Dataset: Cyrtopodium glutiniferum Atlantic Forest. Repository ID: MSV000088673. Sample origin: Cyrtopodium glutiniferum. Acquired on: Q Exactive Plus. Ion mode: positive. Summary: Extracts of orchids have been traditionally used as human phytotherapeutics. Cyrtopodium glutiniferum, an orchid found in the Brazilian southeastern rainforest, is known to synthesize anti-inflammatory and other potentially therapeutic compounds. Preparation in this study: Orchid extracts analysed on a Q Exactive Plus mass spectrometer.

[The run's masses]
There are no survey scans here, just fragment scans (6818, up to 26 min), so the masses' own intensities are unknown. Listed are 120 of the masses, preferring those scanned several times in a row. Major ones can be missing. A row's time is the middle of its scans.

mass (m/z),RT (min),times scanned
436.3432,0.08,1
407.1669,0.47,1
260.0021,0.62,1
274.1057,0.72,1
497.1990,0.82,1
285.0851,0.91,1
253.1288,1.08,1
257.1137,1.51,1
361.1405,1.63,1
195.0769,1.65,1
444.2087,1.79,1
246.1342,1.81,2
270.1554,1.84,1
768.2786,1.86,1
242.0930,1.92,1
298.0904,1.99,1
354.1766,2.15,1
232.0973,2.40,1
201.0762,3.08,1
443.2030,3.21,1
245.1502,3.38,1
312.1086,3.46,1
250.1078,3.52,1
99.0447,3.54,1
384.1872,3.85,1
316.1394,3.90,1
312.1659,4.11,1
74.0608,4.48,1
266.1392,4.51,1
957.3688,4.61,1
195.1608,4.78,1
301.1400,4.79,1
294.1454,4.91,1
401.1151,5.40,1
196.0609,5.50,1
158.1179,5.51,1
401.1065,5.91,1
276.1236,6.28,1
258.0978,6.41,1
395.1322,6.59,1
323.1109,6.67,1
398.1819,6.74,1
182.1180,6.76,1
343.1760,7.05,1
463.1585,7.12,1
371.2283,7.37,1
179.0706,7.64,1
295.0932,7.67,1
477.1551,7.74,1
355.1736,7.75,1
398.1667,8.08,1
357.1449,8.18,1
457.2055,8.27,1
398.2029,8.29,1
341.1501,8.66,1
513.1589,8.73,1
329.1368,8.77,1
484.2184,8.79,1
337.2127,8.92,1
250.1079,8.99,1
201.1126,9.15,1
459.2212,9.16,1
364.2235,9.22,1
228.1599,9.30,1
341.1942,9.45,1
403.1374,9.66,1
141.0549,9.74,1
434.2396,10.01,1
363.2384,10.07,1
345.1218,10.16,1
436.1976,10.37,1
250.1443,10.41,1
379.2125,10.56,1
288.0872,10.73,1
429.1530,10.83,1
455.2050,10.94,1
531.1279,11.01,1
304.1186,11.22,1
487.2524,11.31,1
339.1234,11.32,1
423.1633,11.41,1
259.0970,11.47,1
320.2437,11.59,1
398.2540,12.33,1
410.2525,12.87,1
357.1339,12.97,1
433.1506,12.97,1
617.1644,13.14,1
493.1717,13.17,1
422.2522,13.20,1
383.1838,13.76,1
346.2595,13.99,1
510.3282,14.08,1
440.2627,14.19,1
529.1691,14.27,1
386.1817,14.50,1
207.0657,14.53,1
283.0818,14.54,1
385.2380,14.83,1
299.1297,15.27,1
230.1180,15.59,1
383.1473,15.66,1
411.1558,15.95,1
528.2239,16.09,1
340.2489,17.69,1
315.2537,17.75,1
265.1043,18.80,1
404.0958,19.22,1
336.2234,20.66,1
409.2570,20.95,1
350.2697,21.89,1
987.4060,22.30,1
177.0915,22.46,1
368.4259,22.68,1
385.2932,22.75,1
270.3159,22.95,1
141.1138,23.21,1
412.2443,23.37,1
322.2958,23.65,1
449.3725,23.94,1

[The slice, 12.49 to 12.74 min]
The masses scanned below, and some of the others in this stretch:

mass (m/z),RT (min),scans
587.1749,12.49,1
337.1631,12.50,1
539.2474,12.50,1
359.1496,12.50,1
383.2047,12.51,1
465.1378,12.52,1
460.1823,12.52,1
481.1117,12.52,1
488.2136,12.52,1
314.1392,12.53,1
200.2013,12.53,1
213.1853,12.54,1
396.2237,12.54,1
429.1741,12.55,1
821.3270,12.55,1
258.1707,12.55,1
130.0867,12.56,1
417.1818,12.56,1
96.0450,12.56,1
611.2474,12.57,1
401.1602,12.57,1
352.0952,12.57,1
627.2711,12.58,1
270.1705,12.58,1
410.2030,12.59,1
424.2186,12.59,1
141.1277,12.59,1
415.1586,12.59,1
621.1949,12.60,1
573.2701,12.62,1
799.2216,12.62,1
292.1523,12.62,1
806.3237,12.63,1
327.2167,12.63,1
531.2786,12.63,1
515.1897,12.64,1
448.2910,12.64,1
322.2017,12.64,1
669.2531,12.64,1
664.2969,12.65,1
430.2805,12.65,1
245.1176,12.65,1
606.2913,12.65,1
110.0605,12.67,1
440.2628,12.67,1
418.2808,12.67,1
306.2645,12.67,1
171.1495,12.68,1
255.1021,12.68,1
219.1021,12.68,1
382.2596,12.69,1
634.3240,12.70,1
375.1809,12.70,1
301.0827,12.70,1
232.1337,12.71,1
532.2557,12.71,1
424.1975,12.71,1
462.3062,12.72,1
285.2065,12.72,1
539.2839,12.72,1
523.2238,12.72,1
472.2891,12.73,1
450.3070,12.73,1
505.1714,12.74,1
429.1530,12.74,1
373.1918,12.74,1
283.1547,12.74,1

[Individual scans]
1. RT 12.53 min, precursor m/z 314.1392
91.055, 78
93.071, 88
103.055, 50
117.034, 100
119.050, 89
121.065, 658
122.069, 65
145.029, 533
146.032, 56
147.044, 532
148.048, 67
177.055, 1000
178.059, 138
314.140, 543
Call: Level 2: feruloyltyramine | C18H19NO4 | [M+H]+ | COc1cc(C=CC(=O)NCCc2ccc(O)cc2)ccc1O. Compound class: Benzenoids > Phenols.
Peaks: 314.140: C18H20NO4+ precursor; 177.055: C10H9O3+ feruloyl acylium; 145.029: C9H5O2+ loss of C9H15NO2; 121.065: C8H9O+ from *CCc1ccc(O)cc1; 117.034: C8H5O+ loss of C10H15NO3; 103.055: C8H7+; 93.071: C7H9+; 91.055: C7H7+ benzyl/tropylium

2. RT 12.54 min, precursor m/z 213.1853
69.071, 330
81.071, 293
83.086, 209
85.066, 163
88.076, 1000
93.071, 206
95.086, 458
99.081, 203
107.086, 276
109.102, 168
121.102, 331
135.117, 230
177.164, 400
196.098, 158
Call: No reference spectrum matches. No confident formula. Precursor loses 2 H2O to 177.164. Small ions: 99.081 C6H11O+, 95.086 C7H11+, 85.066 C5H9O+, 83.086 C6H11+, 81.071 C6H9+.

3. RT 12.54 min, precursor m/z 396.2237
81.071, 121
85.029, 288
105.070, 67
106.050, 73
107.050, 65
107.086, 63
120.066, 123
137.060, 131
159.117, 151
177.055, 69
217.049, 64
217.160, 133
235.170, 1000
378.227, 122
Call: Best ion formula, uncertain: C17H34NO9+. This spectrum alone may not be enough to confirm it.
Peaks: 235.170: C15H23O2+; 217.160: C15H21O+; 177.055: C10H9O3+; 159.117: C12H15+; 137.060: C8H9O2+; 107.086: C8H11+; 107.050: C7H7O+; 105.070: C8H9+; 85.029: C4H5O2+; 81.071: C6H9+

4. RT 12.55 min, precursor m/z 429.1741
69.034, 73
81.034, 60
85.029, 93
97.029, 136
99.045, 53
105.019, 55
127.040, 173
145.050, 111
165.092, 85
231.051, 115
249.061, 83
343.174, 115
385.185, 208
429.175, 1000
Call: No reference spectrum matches. No confident formula. Precursor loses CO2 to 385.185, C3H2O3 to 343.174. Small ions: 145.050 C6H9O4+, 127.040 C6H7O3+, 105.019 C3H5O4+, 99.045 C5H7O2+, 97.029 C5H5O2+, 81.034 C5H5O+.

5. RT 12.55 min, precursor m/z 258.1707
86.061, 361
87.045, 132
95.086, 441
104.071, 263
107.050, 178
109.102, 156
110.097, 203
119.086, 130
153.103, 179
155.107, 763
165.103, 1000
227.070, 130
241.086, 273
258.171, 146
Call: Composition C13H24NO4+; not identified further.
Peaks: 258.171: C13H24NO4+ precursor; 155.107: C9H15O2+ loss of C4H9NO2; 119.086: C9H11+; 110.097: C7H12N+ loss of C6H12O4; 109.102: C8H13+ loss of C5H11NO4; 107.050: C7H7O+; 104.071: C4H10NO2+ loss of C9H14O2; 95.086: C7H11+ loss of C6H13NO4; 87.045: C4H7O2+ loss of C9H17NO2; 86.061: C4H8NO+ loss of C9H16O3

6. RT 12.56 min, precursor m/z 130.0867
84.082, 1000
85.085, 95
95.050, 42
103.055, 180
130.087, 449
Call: Ion C6H12NO2+, likely [M+H]+ of C6H11NO2; structure open.
Peaks: 130.087: C6H12NO2+ precursor; 95.050: C6H7O+ loss of H2O + NH3; 84.082: C5H10N+ loss of CH2O2

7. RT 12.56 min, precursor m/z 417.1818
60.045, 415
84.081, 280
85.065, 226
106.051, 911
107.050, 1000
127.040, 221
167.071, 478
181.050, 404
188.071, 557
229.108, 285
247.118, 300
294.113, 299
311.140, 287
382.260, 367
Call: Ion C25H25N2O4+, likely [M+H]+ of C25H24N2O4; structure open. A better scan would help confirm this.
Peaks: 311.140: C18H19N2O3+ loss of C7H6O; 294.113: C18H16NO3+ loss of C7H9NO; 188.071: C11H10NO2+; 181.050: C9H9O4+; 167.071: C9H11O3+; 127.040: C6H7O3+; 107.050: C7H7O+; 106.051: C3H8NO3+; 85.065: C5H9O+; 84.081: C5H10N+; 60.045: C2H6NO+

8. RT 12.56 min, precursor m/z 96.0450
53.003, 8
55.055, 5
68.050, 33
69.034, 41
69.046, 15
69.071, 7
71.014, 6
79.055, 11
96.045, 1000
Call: Best ion formula, uncertain: C5H6NO+.
Peaks: 96.045: C5H6NO+ precursor; 69.034: C4H5O+ loss of HCN; 68.050: C4H6N+ loss of CO; 53.003: C3HO+ loss of C2H5N

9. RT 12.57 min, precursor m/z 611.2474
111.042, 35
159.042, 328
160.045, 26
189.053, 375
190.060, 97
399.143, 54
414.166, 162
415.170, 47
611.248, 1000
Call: [M+Na]+ of C31H40O11; a weak lead is COc1cc(CC(CO)C(CO)Cc2cc(OC)c(O)c(OC)c2)ccc1OC(CO)C(O)c1ccc(O)c(CO)c1 or something close to it.
Peaks: 611.248: C31H40NaO11+ precursor; 414.166: C21H27NaO7+•; 399.143: C20H24NaO7+; 189.053: C9H10NaO3+; 159.042: C8H8NaO2+; 111.042: C4H8NaO2+

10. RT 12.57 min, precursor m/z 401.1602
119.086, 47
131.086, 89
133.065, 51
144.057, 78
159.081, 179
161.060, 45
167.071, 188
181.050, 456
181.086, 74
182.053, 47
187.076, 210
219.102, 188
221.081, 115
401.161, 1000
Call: Ion C22H25O7+, likely [M+H]+ of C22H24O7; structure open.
Peaks: 401.161: C22H25O7+ precursor; 221.081: C12H13O4+ loss of C10H12O3; 219.102: C13H15O3+ loss of C9H10O4; 187.076: C12H11O2+; 181.050: C9H9O4+; 167.071: C9H11O3+; 161.060: C10H9O2+; 159.081: C11H11O+; 144.057: C10H8O+•; 133.065: C9H9O+; 131.086: C10H11+; 119.086: C9H11+

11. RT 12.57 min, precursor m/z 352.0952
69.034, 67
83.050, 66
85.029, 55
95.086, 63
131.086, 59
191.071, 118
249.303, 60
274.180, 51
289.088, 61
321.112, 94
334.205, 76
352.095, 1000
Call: Appears at about the same time as scan 1, and together they fit one molecule, C18H19NO4, as [M+H]+ there and [M+K]+ here. Likely feruloyltyramine, COc1cc(C=CC(=O)NCCc2ccc(O)cc2)ccc1O (C18H19NO4, [M+K]+). Likely class: Phenols. This ion alone may not settle the call.
Peaks: 352.095: C18H19KNO4+ precursor; 289.088: C17H16KNO+•; 191.071: C11H11O3+ loss of C7H8KNO; 131.086: C10H11+; 95.086: C7H11+; 85.029: C4H5O2+; 83.050: C5H7O+; 69.034: C4H5O+

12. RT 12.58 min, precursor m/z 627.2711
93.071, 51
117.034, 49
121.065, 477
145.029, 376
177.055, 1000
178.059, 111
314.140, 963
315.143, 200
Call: Comes out with scan 1, and together they fit one molecule, C18H19NO4, as [M+H]+ there and [2M+H]+ here. So this ion is probably C36H39N2O8+.
Peaks: 314.140: C18H20NO4+; 177.055: C10H9O3+; 145.029: C9H5O2+; 121.065: C8H9O+; 117.034: C8H5O+; 93.071: C7H9+

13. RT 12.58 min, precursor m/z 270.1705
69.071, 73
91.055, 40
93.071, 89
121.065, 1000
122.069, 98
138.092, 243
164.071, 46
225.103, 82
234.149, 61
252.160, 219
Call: Ion C14H24NO4+, likely [M+H]+ of C14H23NO4; structure open.
Peaks: 252.160: C14H22NO3+ loss of H2O; 234.149: C14H20NO2+ loss of 2 H2O; 138.092: C8H12NO+ loss of C6H12O3; 121.065: C8H9O+ loss of C6H15NO3; 93.071: C7H9+ loss of C7H15NO4; 91.055: C7H7+ loss of C7H17NO4; 69.071: C5H9+

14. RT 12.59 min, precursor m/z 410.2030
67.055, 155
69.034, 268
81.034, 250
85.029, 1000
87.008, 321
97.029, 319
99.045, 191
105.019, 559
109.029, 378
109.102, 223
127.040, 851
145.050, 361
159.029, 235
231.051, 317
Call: Ion C17H32NO10+, likely [M+NH4]+ of C17H28O10; structure open.
Chance of each structure for C17H28O10 [M+NH4]+: CCCCCCCC(=O)OC1OC(COC(=O)CC(=O)O)C(O)C(O)C1O (in silico) 19%; something else 81%
Peaks: 159.029: C6H7O5+; 145.050: C6H9O4+; 127.040: C6H7O3+; 109.102: C8H13+; 109.029: C6H5O2+; 105.019: C3H5O4+; 99.045: C5H7O2+; 97.029: C5H5O2+; 87.008: C3H3O3+; 85.029: C4H5O2+; 81.034: C5H5O+; 69.034: C4H5O+; 67.055: C5H7+

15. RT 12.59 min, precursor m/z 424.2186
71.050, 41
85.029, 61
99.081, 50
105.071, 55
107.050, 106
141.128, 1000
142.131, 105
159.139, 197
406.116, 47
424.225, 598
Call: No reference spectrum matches. Candidate ion formulas, none certain: C18H34NO10+ 0.75. Assuming C18H34NO10+: peaks explained: 159.139 C9H19O2+, 141.128 C9H17O+, 107.050 C7H7O+, 105.071 C8H9+, 99.081 C6H11O+, 85.029 C4H5O2+, 71.050 C4H7O+.

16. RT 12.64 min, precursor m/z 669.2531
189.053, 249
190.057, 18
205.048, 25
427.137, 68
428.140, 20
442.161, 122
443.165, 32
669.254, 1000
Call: Ion C33H42NaO13+, likely [M+Na]+ of C33H42O13; structure open. Likely class: Furanoid lignans.
Chance of each structure for C33H42O13 [M+Na]+: COc1cc(CC2COC(c3cc(OC)c(OC(CO)C(O)c4cc(OC)c(O)c(OC)c4)c(OC)c3)C2CO)cc(OC)c1O (in silico) 13%; something else 87%
Peaks: 669.254: C33H42NaO13+ precursor; 442.161: C22H27NaO8+•; 427.137: C21H24NaO8+; 205.048: C9H10NaO4+; 189.053: C9H10NaO3+

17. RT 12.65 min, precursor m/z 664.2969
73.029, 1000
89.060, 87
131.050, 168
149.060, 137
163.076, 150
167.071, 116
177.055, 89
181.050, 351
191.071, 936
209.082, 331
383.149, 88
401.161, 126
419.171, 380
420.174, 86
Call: Elutes with scan 16, and the two masses fit one molecule, C33H42O13, as [M+Na]+ there and [M+NH4]+ here. That would make the ion C33H46NO13+.
Peaks: 419.171: C22H27O8+; 401.161: C22H25O7+; 209.082: C11H13O4+; 191.071: C11H11O3+; 181.050: C9H9O4+; 177.055: C10H9O3+; 167.071: C9H11O3+; 163.076: C10H11O2+; 149.060: C9H9O2+; 131.050: C9H7O+; 89.060: C4H9O2+; 73.029: C3H5O2+

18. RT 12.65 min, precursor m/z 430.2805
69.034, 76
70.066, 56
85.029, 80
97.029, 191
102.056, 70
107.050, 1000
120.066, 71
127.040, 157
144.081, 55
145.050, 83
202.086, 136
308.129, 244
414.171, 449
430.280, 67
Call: Composition C22H40NO7+; not identified further.
Peaks: 430.280: C22H40NO7+ precursor; 202.086: C12H12NO2+; 145.050: C6H9O4+; 144.081: C10H10N+; 127.040: C6H7O3+; 120.066: C4H10NO3+; 107.050: C7H7O+; 102.056: C4H8NO2+; 97.029: C5H5O2+; 85.029: C4H5O2+; 70.066: C4H8N+; 69.034: C4H5O+

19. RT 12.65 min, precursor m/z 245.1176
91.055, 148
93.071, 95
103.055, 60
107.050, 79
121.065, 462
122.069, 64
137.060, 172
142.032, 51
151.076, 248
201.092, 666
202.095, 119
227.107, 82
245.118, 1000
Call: Composition C15H17O3+; not identified further.
Peaks: 245.118: C15H17O3+ precursor; 227.107: C15H15O2+ loss of H2O; 201.092: C13H13O2+ loss of C2H4O; 151.076: C9H11O2+ loss of C6H6O; 137.060: C8H9O2+ loss of C7H8O; 121.065: C8H9O+ loss of C7H8O2; 107.050: C7H7O+ loss of C8H10O2; 103.055: C8H7+ loss of C7H10O3; 93.071: C7H9+ loss of C8H8O3; 91.055: C7H7+ loss of C8H10O3

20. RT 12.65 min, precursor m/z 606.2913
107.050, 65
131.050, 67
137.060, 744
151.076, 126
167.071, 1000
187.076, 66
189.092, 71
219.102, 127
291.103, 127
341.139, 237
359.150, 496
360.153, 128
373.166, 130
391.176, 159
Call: Ion C31H44NO11+, likely [M+NH4]+ of C31H40O11; structure open.
Peaks: 373.166: C21H25O6+; 359.150: C20H23O6+; 291.103: C19H15O3+; 219.102: C13H15O3+; 189.092: C12H13O2+; 187.076: C12H11O2+; 167.071: C9H11O3+; 151.076: C9H11O2+; 137.060: C8H9O2+; 131.050: C9H7O+; 107.050: C7H7O+

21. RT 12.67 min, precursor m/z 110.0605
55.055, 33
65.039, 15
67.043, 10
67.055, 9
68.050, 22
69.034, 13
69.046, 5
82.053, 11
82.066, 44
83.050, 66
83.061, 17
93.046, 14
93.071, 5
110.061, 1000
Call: Composition C6H8NO+; not identified further.
Peaks: 110.061: C6H8NO+ precursor; 83.050: C5H7O+ loss of HCN; 82.066: C5H8N+ loss of CO; 69.034: C4H5O+ loss of C2H3N; 68.050: C4H6N+ loss of C2H2O; 67.055: C5H7+ loss of HNCO; 65.039: C5H5+ loss of CH3NO; 55.055: C4H7+ loss of C2HNO

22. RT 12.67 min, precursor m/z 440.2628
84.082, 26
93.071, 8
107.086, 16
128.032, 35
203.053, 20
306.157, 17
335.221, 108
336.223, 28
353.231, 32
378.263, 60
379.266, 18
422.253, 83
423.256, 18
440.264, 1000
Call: Ion C21H39NNaO7+, likely [M+Na]+ of C21H39NO7; structure open.
Peaks: 440.264: C21H39NNaO7+ precursor; 422.253: C21H37NNaO6+ loss of H2O; 378.263: C20H37NNaO4+ loss of CH2O3; 335.221: C18H32NaO4+ loss of C3H7NO3; 306.157: C13H24NO7+ loss of C8H15Na; 203.053: C6H12NaO6+; 128.032: C3H7NNaO3+; 107.086: C8H11+; 93.071: C7H9+; 84.082: C5H10N+

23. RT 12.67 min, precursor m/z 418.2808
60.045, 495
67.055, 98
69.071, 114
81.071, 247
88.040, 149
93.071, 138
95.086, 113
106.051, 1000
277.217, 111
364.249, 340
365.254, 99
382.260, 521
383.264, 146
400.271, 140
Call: Elutes with scan 22, and together they fit one molecule, C21H39NO7, as [M+Na]+ there and [M+H]+ here. The ion is then C21H40NO7+.
Peaks: 400.271: C21H38NO6+ loss of H2O; 382.260: C21H36NO5+ loss of 2 H2O; 277.217: C18H29O2+; 106.051: C3H8NO3+; 95.086: C7H11+; 93.071: C7H9+; 88.040: C3H6NO2+; 81.071: C6H9+; 69.071: C5H9+; 67.055: C5H7+; 60.045: C2H6NO+

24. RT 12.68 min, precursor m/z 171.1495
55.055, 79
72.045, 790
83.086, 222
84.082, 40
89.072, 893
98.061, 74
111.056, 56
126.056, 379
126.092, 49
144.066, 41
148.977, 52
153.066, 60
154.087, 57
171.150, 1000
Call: Ion C9H19N2O+, likely [M+H]+ of C9H18N2O; structure open.
Chance of each structure for C9H18N2O [M+H]+: 3-Cyclohexyl-1,1-dimethylurea, CN(C)C(=O)NC1CCCCC1 20%; something else 80%
Peaks: 171.150: C9H19N2O+ precursor; 126.092: C7H12NO+ loss of C2H7N; 98.061: C5H8NO+ loss of C4H11N; 89.072: C3H9N2O+ loss of C6H10; 84.082: C5H10N+ loss of C4H9NO; 83.086: C6H11+ loss of C3H8N2O; 72.045: C3H6NO+ loss of C6H13N; 55.055: C4H7+ loss of C5H12N2O

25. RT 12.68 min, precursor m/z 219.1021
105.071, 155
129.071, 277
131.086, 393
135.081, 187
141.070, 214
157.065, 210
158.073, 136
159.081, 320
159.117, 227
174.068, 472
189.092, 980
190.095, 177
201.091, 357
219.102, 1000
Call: Composition C13H15O3+; not identified further.
Peaks: 219.102: C13H15O3+ precursor; 201.091: C13H13O2+ loss of H2O; 189.092: C12H13O2+ loss of CH2O; 174.068: C11H10O2+•; 159.081: C11H11O+ loss of C2H4O2; 158.073: C11H10O+•; 157.065: C11H9O+ loss of C2H6O2; 141.070: C11H9+ loss of C2H6O3; 135.081: C9H11O+ loss of C4H4O2; 131.086: C10H11+ loss of C3H4O3; 129.071: C10H9+ loss of C3H6O3; 105.071: C8H9+ loss of C5H6O3

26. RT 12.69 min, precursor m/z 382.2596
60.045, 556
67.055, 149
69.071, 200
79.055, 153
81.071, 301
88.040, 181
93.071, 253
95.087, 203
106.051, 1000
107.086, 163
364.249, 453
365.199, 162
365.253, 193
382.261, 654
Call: Composition C21H36NO5+; not identified further. Likely class: Carboxylic acids and derivatives. Possibly formed in the source.
Peaks: 382.261: C21H36NO5+ precursor; 364.249: C21H34NO4+ loss of H2O; 107.086: C8H11+; 106.051: C3H8NO3+; 95.087: C7H11+; 93.071: C7H9+; 88.040: C3H6NO2+; 81.071: C6H9+; 79.055: C6H7+; 69.071: C5H9+; 67.055: C5H7+; 60.045: C2H6NO+

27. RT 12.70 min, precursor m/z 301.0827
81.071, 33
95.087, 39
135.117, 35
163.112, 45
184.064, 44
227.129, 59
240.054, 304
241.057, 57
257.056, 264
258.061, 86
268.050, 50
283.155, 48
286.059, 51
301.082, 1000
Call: Ion C15H13N2O5+, likely [M+H]+ of C15H12N2O5; structure open.
Chance of each structure for C15H12N2O5 [M+H]+: COc1cc2nc3ccc(C(=O)O)cn3c(=O)c2cc1OC 10%; something else 90%
Peaks: 301.082: C15H13N2O5+ precursor; 286.059: C14H10N2O5+•; 268.050: C14H8N2O4+•; 257.056: C13H9N2O4+ loss of C2H4O; 240.054: C13H8N2O3+•; 184.064: C11H8N2O+•

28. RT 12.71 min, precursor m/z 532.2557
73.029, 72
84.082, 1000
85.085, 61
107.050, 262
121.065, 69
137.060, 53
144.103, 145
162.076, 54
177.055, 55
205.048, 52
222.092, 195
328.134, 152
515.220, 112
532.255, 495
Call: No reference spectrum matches. No confident formula. Small ions: 144.103 C7H14NO2+, 121.065 C8H9O+, 107.050 C7H7O+, 84.082 C5H10N+, 73.029 C3H5O2+. Often a marker: 84.082 (lysine or pipecolate immonium); isomers are possible.

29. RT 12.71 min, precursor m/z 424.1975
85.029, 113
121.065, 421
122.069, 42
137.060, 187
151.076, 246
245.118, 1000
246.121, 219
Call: Ion C21H30NO8+, likely [M+NH4]+ of C21H26O8; structure open. Likely class: Stilbenes.
Peaks: 245.118: C15H17O3+ loss of C6H13NO5; 151.076: C9H11O2+; 137.060: C8H9O2+; 121.065: C8H9O+; 85.029: C4H5O2+

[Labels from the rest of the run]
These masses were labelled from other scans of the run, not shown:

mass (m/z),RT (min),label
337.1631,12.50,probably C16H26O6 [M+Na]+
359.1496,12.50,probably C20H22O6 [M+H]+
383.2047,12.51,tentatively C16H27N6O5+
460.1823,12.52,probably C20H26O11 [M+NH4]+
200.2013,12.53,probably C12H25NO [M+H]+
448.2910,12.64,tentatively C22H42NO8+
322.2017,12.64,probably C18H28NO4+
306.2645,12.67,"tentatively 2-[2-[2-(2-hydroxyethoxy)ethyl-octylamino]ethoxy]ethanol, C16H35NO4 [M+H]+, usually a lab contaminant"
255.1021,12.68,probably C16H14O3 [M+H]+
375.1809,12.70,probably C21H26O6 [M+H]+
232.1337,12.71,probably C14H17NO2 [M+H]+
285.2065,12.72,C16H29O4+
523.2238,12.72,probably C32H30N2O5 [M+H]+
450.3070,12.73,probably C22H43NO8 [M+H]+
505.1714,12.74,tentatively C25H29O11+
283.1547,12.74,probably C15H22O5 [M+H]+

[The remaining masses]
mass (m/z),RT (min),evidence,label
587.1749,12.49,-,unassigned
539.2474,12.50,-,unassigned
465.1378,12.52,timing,probably [M+Na]+ of the molecule that gives 460.1823 (C20H26O11)
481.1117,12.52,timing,probably [M+K]+ of the molecule that gives 460.1823 (C20H26O11)
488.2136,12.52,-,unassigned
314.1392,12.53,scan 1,"putatively feruloyltyramine, C18H19NO4 [M+H]+"
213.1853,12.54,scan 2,unassigned
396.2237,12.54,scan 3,tentatively C17H34NO9+
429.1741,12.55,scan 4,unassigned
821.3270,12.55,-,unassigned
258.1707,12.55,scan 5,C13H24NO4+
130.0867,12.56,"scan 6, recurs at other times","probably C6H11NO2 [M+H]+ (perhaps background, or a peak's tail)"
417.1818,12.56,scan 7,probably C25H24N2O4 [M+H]+
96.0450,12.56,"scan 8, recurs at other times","tentatively C5H6NO+ (perhaps background, or a peak's tail)"
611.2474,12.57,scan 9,"tentatively COc1cc(CC(CO)C(CO)Cc2cc(OC)c(O)c(OC)c2)ccc1OC(CO)C(O)c1ccc(O)c(CO)c1 or an isomer, C31H40O11 [M+Na]+"
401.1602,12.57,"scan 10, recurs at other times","probably C22H24O7 [M+H]+ (perhaps background, or a peak's tail)"
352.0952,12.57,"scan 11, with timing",probably [M+K]+ of the molecule that gives 314.1392 (putatively feruloyltyramine)
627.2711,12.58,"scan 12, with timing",probably [2M+H]+ of the molecule that gives 314.1392 (putatively feruloyltyramine)
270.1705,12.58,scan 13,probably C14H23NO4 [M+H]+
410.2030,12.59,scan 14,probably C17H28O10 [M+NH4]+
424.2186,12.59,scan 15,unassigned
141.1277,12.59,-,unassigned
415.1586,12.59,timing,probably [M+Na]+ of the molecule that gives 410.2030 (C17H28O10)
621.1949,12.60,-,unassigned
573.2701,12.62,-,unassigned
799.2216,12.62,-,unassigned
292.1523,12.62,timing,probably [M+Na]+ of the molecule that gives 270.1705 (C14H23NO4)
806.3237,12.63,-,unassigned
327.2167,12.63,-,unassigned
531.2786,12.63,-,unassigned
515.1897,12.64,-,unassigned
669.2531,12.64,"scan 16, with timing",probably [M+Na]+ of the molecule that gives 664.2969 (C33H42O13)
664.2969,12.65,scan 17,probably C33H42O13 [M+NH4]+
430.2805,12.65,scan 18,C22H40NO7+
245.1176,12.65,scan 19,C15H17O3+
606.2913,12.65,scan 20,probably C31H40O11 [M+NH4]+
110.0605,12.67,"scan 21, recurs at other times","C6H8NO+ (perhaps background, or a peak's tail)"
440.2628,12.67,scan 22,probably C21H39NO7 [M+Na]+
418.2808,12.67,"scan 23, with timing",probably [M+H]+ of the molecule that gives 440.2628 (C21H39NO7)
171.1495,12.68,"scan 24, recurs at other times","probably C9H18N2O [M+H]+ (perhaps background, or a peak's tail)"
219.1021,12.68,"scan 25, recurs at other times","C13H15O3+ (perhaps background, or a peak's tail)"
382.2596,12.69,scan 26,C21H36NO5+
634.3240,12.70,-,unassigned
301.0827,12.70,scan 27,probably C15H12N2O5 [M+H]+
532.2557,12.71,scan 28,unassigned
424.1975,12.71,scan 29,probably C21H26O8 [M+NH4]+
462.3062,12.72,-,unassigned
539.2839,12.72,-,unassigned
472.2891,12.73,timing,probably [M+Na]+ of the molecule that gives 450.3070 (C22H43NO8)
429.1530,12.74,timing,probably [M+Na]+ of the molecule that gives 424.1975 (C21H26O8)
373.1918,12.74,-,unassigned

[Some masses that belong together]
- At 12.52 min, 3 masses probably come from one molecule, C20H26O11: 460.1823 [M+NH4]+, 465.1378 [M+Na]+ and 481.1117 [M+K]+.
- At 12.53 min, 3 masses probably come from one molecule, putatively feruloyltyramine (C18H19NO4): 314.1392 [M+H]+, 352.0952 [M+K]+ and 627.2711 [2M+H]+.
- At 12.58 min, 2 masses probably come from one molecule, C14H23NO4: 270.1705 [M+H]+ and 292.1523 [M+Na]+.
- At 12.59 min, 2 masses probably come from one molecule, C17H28O10: 410.2030 [M+NH4]+ and 415.1586 [M+Na]+.
- At 12.65 min, 2 masses probably come from one molecule, C33H42O13: 664.2969 [M+NH4]+ and 669.2531 [M+Na]+.
- At 12.67 min, 2 masses probably come from one molecule, C21H39NO7: 440.2628 [M+Na]+ and 418.2808 [M+H]+.
- At 12.71 min, 2 masses probably come from one molecule, C21H26O8: 424.1975 [M+NH4]+ and 429.1530 [M+Na]+.
- At 12.73 min, 2 masses probably come from one molecule, C22H43NO8: 450.3070 [M+H]+ and 472.2891 [M+Na]+.